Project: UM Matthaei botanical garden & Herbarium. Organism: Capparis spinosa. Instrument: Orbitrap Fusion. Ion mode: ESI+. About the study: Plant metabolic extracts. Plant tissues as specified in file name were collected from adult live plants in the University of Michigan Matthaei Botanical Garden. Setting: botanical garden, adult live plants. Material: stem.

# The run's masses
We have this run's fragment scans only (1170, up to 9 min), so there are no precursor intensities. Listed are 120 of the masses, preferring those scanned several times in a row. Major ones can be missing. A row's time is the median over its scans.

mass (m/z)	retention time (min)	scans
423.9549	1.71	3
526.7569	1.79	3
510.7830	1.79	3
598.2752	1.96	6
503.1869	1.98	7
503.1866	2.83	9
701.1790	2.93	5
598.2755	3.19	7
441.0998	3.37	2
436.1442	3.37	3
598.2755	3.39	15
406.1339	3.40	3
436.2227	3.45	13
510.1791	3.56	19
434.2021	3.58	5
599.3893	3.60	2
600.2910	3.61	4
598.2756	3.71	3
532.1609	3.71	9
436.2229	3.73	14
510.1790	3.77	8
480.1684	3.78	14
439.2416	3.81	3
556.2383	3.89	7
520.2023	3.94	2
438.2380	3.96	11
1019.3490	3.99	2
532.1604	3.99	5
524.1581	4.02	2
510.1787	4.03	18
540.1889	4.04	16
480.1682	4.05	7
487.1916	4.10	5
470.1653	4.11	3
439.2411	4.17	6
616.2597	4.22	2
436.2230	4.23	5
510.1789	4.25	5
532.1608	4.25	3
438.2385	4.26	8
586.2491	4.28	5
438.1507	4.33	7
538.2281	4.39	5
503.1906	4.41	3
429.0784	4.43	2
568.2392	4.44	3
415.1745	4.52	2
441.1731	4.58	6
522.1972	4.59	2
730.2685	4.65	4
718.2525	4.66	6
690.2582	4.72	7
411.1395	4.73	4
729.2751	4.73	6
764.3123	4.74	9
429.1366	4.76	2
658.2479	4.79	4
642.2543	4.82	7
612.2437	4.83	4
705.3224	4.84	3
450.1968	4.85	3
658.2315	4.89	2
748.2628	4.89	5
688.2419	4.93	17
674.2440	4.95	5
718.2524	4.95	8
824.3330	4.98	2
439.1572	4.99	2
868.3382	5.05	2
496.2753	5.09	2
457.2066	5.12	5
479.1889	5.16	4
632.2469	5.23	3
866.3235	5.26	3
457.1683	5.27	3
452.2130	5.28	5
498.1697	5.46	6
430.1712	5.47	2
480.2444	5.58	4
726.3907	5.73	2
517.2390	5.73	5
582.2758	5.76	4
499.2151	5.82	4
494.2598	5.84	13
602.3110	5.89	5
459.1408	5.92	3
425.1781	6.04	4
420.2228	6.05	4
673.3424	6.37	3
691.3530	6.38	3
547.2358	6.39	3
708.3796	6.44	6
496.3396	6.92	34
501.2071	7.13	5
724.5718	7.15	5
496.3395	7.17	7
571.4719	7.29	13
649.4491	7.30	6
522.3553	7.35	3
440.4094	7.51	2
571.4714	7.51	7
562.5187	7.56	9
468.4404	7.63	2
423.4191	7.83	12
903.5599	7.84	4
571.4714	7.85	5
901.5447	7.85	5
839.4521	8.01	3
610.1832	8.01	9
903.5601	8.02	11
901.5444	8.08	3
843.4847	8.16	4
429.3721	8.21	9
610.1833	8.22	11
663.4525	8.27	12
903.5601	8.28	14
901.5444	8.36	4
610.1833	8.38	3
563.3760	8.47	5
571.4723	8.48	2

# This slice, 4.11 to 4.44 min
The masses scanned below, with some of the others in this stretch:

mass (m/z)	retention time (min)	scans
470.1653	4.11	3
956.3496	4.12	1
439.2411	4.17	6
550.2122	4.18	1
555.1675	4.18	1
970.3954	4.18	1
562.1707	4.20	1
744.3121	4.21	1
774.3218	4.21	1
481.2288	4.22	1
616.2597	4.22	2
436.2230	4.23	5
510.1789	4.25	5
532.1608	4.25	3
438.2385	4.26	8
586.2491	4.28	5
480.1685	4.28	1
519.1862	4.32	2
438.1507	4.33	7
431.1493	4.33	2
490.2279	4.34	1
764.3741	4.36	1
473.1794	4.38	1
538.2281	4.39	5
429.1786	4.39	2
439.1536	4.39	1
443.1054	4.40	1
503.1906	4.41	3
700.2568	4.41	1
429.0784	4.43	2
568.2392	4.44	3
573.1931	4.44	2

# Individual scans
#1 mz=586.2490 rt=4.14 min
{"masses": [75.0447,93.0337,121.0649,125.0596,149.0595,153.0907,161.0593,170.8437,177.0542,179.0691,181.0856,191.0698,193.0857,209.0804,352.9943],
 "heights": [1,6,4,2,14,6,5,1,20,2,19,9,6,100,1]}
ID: [M+NH4]+ of C27H36O13; a weak lead is Citrusin B, COc1cc(C(O)C(CO)Oc2c(OC)cc(C=CCO)cc2OC)ccc1OC1OC(CO)C(O)C(O)C1O or something close to it. Estimated probability 0.52.
Annotated peaks:
  93.0337 C6H5O+
  149.0595 C9H9O2+
  153.0907 C9H13O2+
  161.0593 C10H9O2+
  177.0542 C10H9O3+
  181.0856 C10H13O3+
  191.0698 C11H11O3+
  193.0857 C11H13O3+
  209.0804 C11H13O4+
Chance of each structure for C27H36O13 [M+NH4]+:
  Citrusin B, COc1cc(C(O)C(CO)Oc2c(OC)cc(C=CCO)cc2OC)ccc1OC1OC(CO)C(O)C(O)C1O 30%
  Guaiacylglycerol beta-sinapyl ether 7-O-glucoside, COc1cc(C(OC2OC(CO)C(O)C(O)C2O)C(CO)Oc2c(OC)cc(C=CCO)cc2OC)ccc1O 11%
  COc1cc(C(O)C(CO)Oc2c(OC)cc(C=CCOC3OC(CO)C(O)C(O)C3O)cc2OC)ccc1O 3%
  none of these 56%

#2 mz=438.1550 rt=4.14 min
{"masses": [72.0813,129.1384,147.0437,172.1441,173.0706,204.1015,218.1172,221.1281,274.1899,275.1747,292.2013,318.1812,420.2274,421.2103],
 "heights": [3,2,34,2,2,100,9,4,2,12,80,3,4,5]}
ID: Tentative composition C24H24NO7+. This ion alone may not settle the call. Estimated probability 0.58.
Annotated peaks:
  147.0437 C9H7O2+
  204.1015 C12H14NO2+
  218.1172 C13H16NO2+

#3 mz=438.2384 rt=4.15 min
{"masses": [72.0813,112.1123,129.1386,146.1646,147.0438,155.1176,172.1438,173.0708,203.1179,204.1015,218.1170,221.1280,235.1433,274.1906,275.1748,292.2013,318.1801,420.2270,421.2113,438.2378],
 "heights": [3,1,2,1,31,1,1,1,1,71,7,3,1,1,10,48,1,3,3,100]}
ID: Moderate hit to Dicoumaroyl Spermidine, O=C(C=Cc1ccc(O)cc1)NCCCCNCCCNC(=O)C=Cc1ccc(O)cc1; C25H31N3O4 as [M+H]+. The formula is firmer than the structure.
Annotated peaks:
  72.0813 C4H10N+
  129.1386 C7H17N2+
  146.1646 C7H20N3+
  147.0438 C9H7O2+
  172.1438 C8H18N3O+
  203.1179 C12H15N2O+
  204.1015 C12H14NO2+
  221.1280 C12H17N2O2+
  274.1906 C16H24N3O+
  275.1748 C16H23N2O2+
  292.2013 C16H26N3O2+
  420.2270 C25H30N3O3+
  421.2113 C25H29N2O4+
  438.2378 C25H32N3O4+ precursor

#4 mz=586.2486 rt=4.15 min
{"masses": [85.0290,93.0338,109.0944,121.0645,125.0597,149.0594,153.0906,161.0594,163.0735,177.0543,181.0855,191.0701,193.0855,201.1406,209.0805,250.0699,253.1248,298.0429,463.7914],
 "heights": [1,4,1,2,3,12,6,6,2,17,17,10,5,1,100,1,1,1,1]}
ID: [M+NH4]+ of C27H36O13; a weak lead is Citrusin B, COc1cc(C(O)C(CO)Oc2c(OC)cc(C=CCO)cc2OC)ccc1OC1OC(CO)C(O)C(O)C1O or something close to it. Estimated probability 0.52.
Annotated peaks:
  149.0594 C9H9O2+
  153.0906 C9H13O2+
  161.0594 C10H9O2+
  177.0543 C10H9O3+
  181.0855 C10H13O3+
  191.0701 C11H11O3+
  193.0855 C11H13O3+
  209.0805 C11H13O4+
Chance of each structure for C27H36O13 [M+NH4]+:
  Citrusin B, COc1cc(C(O)C(CO)Oc2c(OC)cc(C=CCO)cc2OC)ccc1OC1OC(CO)C(O)C(O)C1O 30%
  Guaiacylglycerol beta-sinapyl ether 7-O-glucoside, COc1cc(C(OC2OC(CO)C(O)C(O)C2O)C(CO)Oc2c(OC)cc(C=CCO)cc2OC)ccc1O 11%
  COc1cc(C(O)C(CO)Oc2c(OC)cc(C=CCOC3OC(CO)C(O)C(O)C3O)cc2OC)ccc1O 3%
  none of these 56%

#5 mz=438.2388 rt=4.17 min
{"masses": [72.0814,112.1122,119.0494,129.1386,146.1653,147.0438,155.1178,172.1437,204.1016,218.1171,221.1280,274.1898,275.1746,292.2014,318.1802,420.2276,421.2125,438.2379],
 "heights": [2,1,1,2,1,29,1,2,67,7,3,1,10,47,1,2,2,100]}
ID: [M+H]+ of C25H31N3O4. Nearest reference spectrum Dicoumaroyl Spermidine, O=C(C=Cc1ccc(O)cc1)NCCCCNCCCNC(=O)C=Cc1ccc(O)cc1; the fit is partial, so an isomer is as likely.
Annotated peaks:
  72.0814 C4H10N+
  119.0494 C8H7O+
  129.1386 C7H17N2+
  146.1653 C7H20N3+
  147.0438 C9H7O2+
  172.1437 C8H18N3O+
  204.1016 C12H14NO2+
  221.1280 C12H17N2O2+
  274.1898 C16H24N3O+
  275.1746 C16H23N2O2+
  292.2014 C16H26N3O2+
  420.2276 C25H30N3O3+
  421.2125 C25H29N2O4+
  438.2379 C25H32N3O4+ precursor

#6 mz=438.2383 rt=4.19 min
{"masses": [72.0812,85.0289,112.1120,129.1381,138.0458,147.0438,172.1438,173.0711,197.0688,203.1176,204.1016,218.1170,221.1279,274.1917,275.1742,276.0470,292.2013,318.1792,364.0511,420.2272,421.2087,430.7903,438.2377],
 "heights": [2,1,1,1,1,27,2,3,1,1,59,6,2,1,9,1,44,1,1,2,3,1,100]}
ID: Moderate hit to Dicoumaroyl Spermidine, O=C(C=Cc1ccc(O)cc1)NCCCCNCCCNC(=O)C=Cc1ccc(O)cc1; C25H31N3O4 as [M+H]+. The formula is firmer than the structure.
Annotated peaks:
  72.0812 C4H10N+
  129.1381 C7H17N2+
  147.0438 C9H7O2+
  172.1438 C8H18N3O+
  203.1176 C12H15N2O+
  204.1016 C12H14NO2+
  221.1279 C12H17N2O2+
  274.1917 C16H24N3O+
  275.1742 C16H23N2O2+
  292.2013 C16H26N3O2+
  420.2272 C25H30N3O3+
  438.2377 C25H32N3O4+ precursor

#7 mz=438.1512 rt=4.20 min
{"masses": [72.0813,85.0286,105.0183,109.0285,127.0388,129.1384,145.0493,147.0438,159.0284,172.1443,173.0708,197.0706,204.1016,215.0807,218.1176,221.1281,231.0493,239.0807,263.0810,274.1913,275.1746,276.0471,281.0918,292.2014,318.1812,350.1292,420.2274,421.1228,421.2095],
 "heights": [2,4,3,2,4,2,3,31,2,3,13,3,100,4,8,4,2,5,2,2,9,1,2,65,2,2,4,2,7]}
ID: Ion C19H24N3O9+, likely [M+NH4]+ of C19H20N2O9; structure open. Estimated probability 0.91.
Annotated peaks:
  127.0388 C6H7O3+
  147.0438 C9H7O2+
  173.0708 C10H9N2O+
  204.1016 C12H14NO2+
  215.0807 C12H11N2O2+
  218.1176 C13H16NO2+
  239.0807 C14H11N2O2+
  275.1746 C16H23N2O2+

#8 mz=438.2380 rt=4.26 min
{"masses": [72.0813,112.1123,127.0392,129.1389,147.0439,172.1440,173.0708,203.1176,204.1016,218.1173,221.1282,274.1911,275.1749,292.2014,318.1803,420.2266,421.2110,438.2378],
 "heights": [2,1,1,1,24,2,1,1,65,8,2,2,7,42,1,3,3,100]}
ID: [M+H]+ of C25H31N3O4. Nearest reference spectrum Dicoumaroyl Spermidine, O=C(C=Cc1ccc(O)cc1)NCCCCNCCCNC(=O)C=Cc1ccc(O)cc1; the fit is partial, so an isomer is as likely.
Annotated peaks:
  72.0813 C4H10N+
  129.1389 C7H17N2+
  147.0439 C9H7O2+
  172.1440 C8H18N3O+
  203.1176 C12H15N2O+
  204.1016 C12H14NO2+
  221.1282 C12H17N2O2+
  274.1911 C16H24N3O+
  275.1749 C16H23N2O2+
  292.2014 C16H26N3O2+
  420.2266 C25H30N3O3+
  421.2110 C25H29N2O4+
  438.2378 C25H32N3O4+ precursor

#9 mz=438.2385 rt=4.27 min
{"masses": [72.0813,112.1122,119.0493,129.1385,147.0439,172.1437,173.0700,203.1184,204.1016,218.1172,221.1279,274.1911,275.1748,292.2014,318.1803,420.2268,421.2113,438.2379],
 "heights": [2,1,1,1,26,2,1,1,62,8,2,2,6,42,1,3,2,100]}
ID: C25H31N3O4, [M+H]+: Dicoumaroyl Spermidine or an isomer (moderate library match). O=C(C=Cc1ccc(O)cc1)NCCCCNCCCNC(=O)C=Cc1ccc(O)cc1.
Annotated peaks:
  72.0813 C4H10N+
  119.0493 C8H7O+
  129.1385 C7H17N2+
  147.0439 C9H7O2+
  172.1437 C8H18N3O+
  203.1184 C12H15N2O+
  204.1016 C12H14NO2+
  221.1279 C12H17N2O2+
  274.1911 C16H24N3O+
  275.1748 C16H23N2O2+
  292.2014 C16H26N3O2+
  420.2268 C25H30N3O3+
  421.2113 C25H29N2O4+
  438.2379 C25H32N3O4+ precursor

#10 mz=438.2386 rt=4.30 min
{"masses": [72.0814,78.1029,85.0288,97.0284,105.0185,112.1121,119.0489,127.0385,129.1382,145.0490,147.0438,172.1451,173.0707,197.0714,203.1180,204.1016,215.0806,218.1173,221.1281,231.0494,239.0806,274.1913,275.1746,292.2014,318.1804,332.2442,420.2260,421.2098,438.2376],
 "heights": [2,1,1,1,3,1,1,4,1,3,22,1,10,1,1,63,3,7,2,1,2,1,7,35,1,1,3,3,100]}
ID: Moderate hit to Dicoumaroyl Spermidine, O=C(C=Cc1ccc(O)cc1)NCCCCNCCCNC(=O)C=Cc1ccc(O)cc1; C25H31N3O4 as [M+H]+. The formula is firmer than the structure.
Annotated peaks:
  72.0814 C4H10N+
  119.0489 C8H7O+
  129.1382 C7H17N2+
  147.0438 C9H7O2+
  203.1180 C12H15N2O+
  204.1016 C12H14NO2+
  221.1281 C12H17N2O2+
  274.1913 C16H24N3O+
  275.1746 C16H23N2O2+
  292.2014 C16H26N3O2+
  420.2260 C25H30N3O3+
  421.2098 C25H29N2O4+
  438.2376 C25H32N3O4+ precursor

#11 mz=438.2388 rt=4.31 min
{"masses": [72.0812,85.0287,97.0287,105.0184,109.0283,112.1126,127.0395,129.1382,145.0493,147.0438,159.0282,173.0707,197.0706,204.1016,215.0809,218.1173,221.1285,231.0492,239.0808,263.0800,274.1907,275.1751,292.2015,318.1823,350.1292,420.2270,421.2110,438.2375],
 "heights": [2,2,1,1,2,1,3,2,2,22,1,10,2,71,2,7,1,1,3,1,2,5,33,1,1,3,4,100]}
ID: Formula C25H31N3O4, ion [M+H]+. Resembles Dicoumaroyl Spermidine (O=C(C=Cc1ccc(O)cc1)NCCCCNCCCNC(=O)C=Cc1ccc(O)cc1) but not peak for peak; possibly an isomer.
Annotated peaks:
  72.0812 C4H10N+
  129.1382 C7H17N2+
  147.0438 C9H7O2+
  204.1016 C12H14NO2+
  221.1285 C12H17N2O2+
  274.1907 C16H24N3O+
  275.1751 C16H23N2O2+
  292.2015 C16H26N3O2+
  420.2270 C25H30N3O3+
  421.2110 C25H29N2O4+
  438.2375 C25H32N3O4+ precursor

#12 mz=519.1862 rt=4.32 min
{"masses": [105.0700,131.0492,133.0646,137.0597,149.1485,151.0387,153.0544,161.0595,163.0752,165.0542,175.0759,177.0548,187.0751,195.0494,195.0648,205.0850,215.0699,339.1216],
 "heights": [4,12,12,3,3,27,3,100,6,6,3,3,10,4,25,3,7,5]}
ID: Composition C26H31O11+; not identified further. Estimated probability 0.98.
Annotated peaks:
  105.0700 C8H9+
  131.0492 C9H7O+
  133.0646 C9H9O+
  151.0387 C8H7O3+
  161.0595 C10H9O2+
  163.0752 C10H11O2+
  165.0542 C9H9O3+
  187.0751 C12H11O2+
  195.0494 C6H11O7+
  195.0648 C10H11O4+
  215.0699 C13H11O3+
  339.1216 C20H19O5+

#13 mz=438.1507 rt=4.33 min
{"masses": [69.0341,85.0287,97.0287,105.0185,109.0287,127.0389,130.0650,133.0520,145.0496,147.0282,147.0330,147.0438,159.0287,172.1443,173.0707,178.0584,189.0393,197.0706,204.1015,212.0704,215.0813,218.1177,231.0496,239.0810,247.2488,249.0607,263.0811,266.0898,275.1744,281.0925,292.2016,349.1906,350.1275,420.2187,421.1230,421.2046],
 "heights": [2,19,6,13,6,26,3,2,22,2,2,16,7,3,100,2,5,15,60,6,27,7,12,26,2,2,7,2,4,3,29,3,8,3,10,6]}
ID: Ion C19H24N3O9+, likely [M+NH4]+ of C19H20N2O9; structure open. Estimated probability 0.91. Likely class: Organooxygen compounds.
Annotated peaks:
  85.0287 C4H5O2+
  97.0287 C5H5O2+
  105.0185 C3H5O4+
  109.0287 C6H5O2+
  127.0389 C6H7O3+
  145.0496 C6H9O4+
  147.0438 C9H7O2+
  159.0287 C6H7O5+
  173.0707 C10H9N2O+
  189.0393 C7H9O6+
  197.0706 C12H9N2O+
  204.1015 C12H14NO2+
  212.0704 C13H10NO2+
  215.0813 C12H11N2O2+
  218.1177 C13H16NO2+
  231.0496 C9H11O7+
  239.0810 C14H11N2O2+
  263.0811 C16H11N2O2+
  275.1744 C16H23N2O2+
  421.1230 C19H21N2O9+

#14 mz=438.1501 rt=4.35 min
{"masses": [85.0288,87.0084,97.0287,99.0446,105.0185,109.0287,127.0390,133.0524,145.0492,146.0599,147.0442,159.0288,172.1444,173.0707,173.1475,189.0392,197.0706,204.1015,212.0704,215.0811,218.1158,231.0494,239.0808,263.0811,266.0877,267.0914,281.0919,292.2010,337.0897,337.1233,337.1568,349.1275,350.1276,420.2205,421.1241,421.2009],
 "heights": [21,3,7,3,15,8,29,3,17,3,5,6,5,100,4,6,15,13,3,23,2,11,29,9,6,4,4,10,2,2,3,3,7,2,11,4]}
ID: Ion C19H24N3O9+, likely [M+NH4]+ of C19H20N2O9; structure open. Estimated probability 0.99.
Annotated peaks:
  85.0288 C4H5O2+
  97.0287 C5H5O2+
  105.0185 C3H5O4+
  109.0287 C6H5O2+
  127.0390 C6H7O3+
  145.0492 C6H9O4+
  147.0442 C9H7O2+
  159.0288 C6H7O5+
  172.1444 C8H18N3O+
  173.0707 C10H9N2O+
  189.0392 C7H9O6+
  197.0706 C12H9N2O+
  204.1015 C12H14NO2+
  215.0811 C12H11N2O2+
  231.0494 C9H11O7+
  239.0808 C14H11N2O2+
  263.0811 C16H11N2O2+
  266.0877 C9H16NO8+
  421.1241 C19H21N2O9+
Chance of each structure for C19H20N2O9 [M+NH4]+:
  N#CCc1c[nH]c2cccc(OC3OC(COC(=O)CC(=O)O)C(O)C(O)C3O)c12 (in silico) 18%
  none of these 82%

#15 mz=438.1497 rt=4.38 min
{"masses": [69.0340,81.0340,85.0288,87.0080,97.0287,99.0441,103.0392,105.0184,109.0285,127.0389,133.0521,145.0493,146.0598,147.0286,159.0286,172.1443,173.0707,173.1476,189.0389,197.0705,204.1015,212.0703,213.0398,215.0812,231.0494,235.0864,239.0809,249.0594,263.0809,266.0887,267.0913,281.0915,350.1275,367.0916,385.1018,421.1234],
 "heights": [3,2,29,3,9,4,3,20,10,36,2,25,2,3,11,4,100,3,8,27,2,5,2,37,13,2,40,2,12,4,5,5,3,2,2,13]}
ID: Ion C19H24N3O9+, likely [M+NH4]+ of C19H20N2O9; structure open. Estimated probability 1.00.
Annotated peaks:
  85.0288 C4H5O2+
  97.0287 C5H5O2+
  105.0184 C3H5O4+
  109.0285 C6H5O2+
  127.0389 C6H7O3+
  145.0493 C6H9O4+
  159.0286 C6H7O5+
  172.1443 C8H18N3O+
  173.0707 C10H9N2O+
  189.0389 C7H9O6+
  197.0705 C12H9N2O+
  212.0703 C13H10NO2+
  215.0812 C12H11N2O2+
  231.0494 C9H11O7+
  239.0809 C14H11N2O2+
  263.0809 C16H11N2O2+
  281.0915 C16H13N2O3+
  421.1234 C19H21N2O9+
Chance of each structure for C19H20N2O9 [M+NH4]+:
  N#CCc1c[nH]c2cccc(OC3OC(COC(=O)CC(=O)O)C(O)C(O)C3O)c12 (in silico) 18%
  none of these 82%

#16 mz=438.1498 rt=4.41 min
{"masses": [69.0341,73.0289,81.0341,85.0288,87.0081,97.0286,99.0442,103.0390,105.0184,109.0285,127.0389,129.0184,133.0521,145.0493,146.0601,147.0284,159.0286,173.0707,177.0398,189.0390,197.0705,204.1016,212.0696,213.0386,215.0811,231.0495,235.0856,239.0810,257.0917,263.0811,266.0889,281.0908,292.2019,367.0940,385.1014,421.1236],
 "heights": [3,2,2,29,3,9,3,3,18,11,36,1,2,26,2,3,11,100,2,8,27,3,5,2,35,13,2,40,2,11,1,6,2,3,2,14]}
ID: Ion C19H24N3O9+, likely [M+NH4]+ of C19H20N2O9; structure open. Estimated probability 1.00.
Annotated peaks:
  85.0288 C4H5O2+
  97.0286 C5H5O2+
  105.0184 C3H5O4+
  109.0285 C6H5O2+
  127.0389 C6H7O3+
  145.0493 C6H9O4+
  159.0286 C6H7O5+
  173.0707 C10H9N2O+
  189.0390 C7H9O6+
  197.0705 C12H9N2O+
  212.0696 C13H10NO2+
  215.0811 C12H11N2O2+
  231.0495 C9H11O7+
  239.0810 C14H11N2O2+
  263.0811 C16H11N2O2+
  281.0908 C16H13N2O3+
  421.1236 C19H21N2O9+
Chance of each structure for C19H20N2O9 [M+NH4]+:
  N#CCc1c[nH]c2cccc(OC3OC(COC(=O)CC(=O)O)C(O)C(O)C3O)c12 (in silico) 18%
  none of these 82%

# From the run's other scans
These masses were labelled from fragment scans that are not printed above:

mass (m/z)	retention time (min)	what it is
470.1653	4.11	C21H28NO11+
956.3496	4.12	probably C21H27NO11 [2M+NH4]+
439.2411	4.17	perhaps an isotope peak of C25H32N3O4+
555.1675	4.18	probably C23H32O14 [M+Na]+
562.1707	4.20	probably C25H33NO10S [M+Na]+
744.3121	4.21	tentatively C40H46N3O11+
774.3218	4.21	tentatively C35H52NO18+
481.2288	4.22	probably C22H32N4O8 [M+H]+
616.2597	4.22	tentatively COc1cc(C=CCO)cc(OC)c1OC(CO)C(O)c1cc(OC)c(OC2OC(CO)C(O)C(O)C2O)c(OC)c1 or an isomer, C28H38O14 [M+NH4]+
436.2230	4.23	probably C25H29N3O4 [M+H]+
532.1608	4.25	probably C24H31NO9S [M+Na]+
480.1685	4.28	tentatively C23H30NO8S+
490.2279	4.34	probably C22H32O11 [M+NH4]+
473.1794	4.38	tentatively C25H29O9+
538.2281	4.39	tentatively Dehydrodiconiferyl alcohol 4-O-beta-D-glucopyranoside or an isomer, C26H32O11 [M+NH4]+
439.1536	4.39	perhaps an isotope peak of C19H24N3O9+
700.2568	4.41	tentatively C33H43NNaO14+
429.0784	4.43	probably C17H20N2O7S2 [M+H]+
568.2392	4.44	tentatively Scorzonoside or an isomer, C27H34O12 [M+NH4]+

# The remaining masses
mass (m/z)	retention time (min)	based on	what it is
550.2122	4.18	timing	probably [M+NH4]+ of the molecule that gives 555.1675 (C23H32O14)
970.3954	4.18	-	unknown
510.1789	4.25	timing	probably [M+H]+ of the molecule that gives 532.1608 (C24H31NO9S)
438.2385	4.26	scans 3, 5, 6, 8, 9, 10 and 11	tentatively Dicoumaroyl Spermidine or an isomer, C25H31N3O4 [M+H]+
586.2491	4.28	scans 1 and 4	tentatively Citrusin B or an isomer, C27H36O13 [M+NH4]+
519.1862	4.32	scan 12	C26H31O11+
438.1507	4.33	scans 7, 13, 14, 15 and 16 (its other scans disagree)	probably C19H20N2O9 [M+NH4]+
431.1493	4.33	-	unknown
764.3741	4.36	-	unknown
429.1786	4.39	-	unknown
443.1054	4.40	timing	probably [M+Na]+ of the molecule that gives 438.1507 (C19H20N2O9)
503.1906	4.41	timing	probably [M+H-H2O]+ of the molecule that gives 538.2281 (C26H32O11)
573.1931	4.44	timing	probably [M+Na]+ of the molecule that gives 568.2392 (tentatively Scorzonoside or an isomer)

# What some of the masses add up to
- At 4.18 min, 2 masses probably come from one molecule, C23H32O14: 555.1675 [M+Na]+ and 550.2122 [M+NH4]+.
- At 4.25 min, 2 masses probably come from one molecule, C24H31NO9S: 532.1608 [M+Na]+ and 510.1789 [M+H]+.
- At 4.33 min, 2 masses probably come from one molecule, C19H20N2O9: 438.1507 [M+NH4]+ and 443.1054 [M+Na]+.
- At 4.39 min, 2 masses probably come from one molecule, tentatively Dehydrodiconiferyl alcohol 4-O-beta-D-glucopyranoside or an isomer (C26H32O11): 538.2281 [M+NH4]+ and 503.1906 [M+H-H2O]+.
- At 4.44 min, 2 masses probably come from one molecule, tentatively Scorzonoside or an isomer (C27H34O12): 568.2392 [M+NH4]+ and 573.1931 [M+Na]+.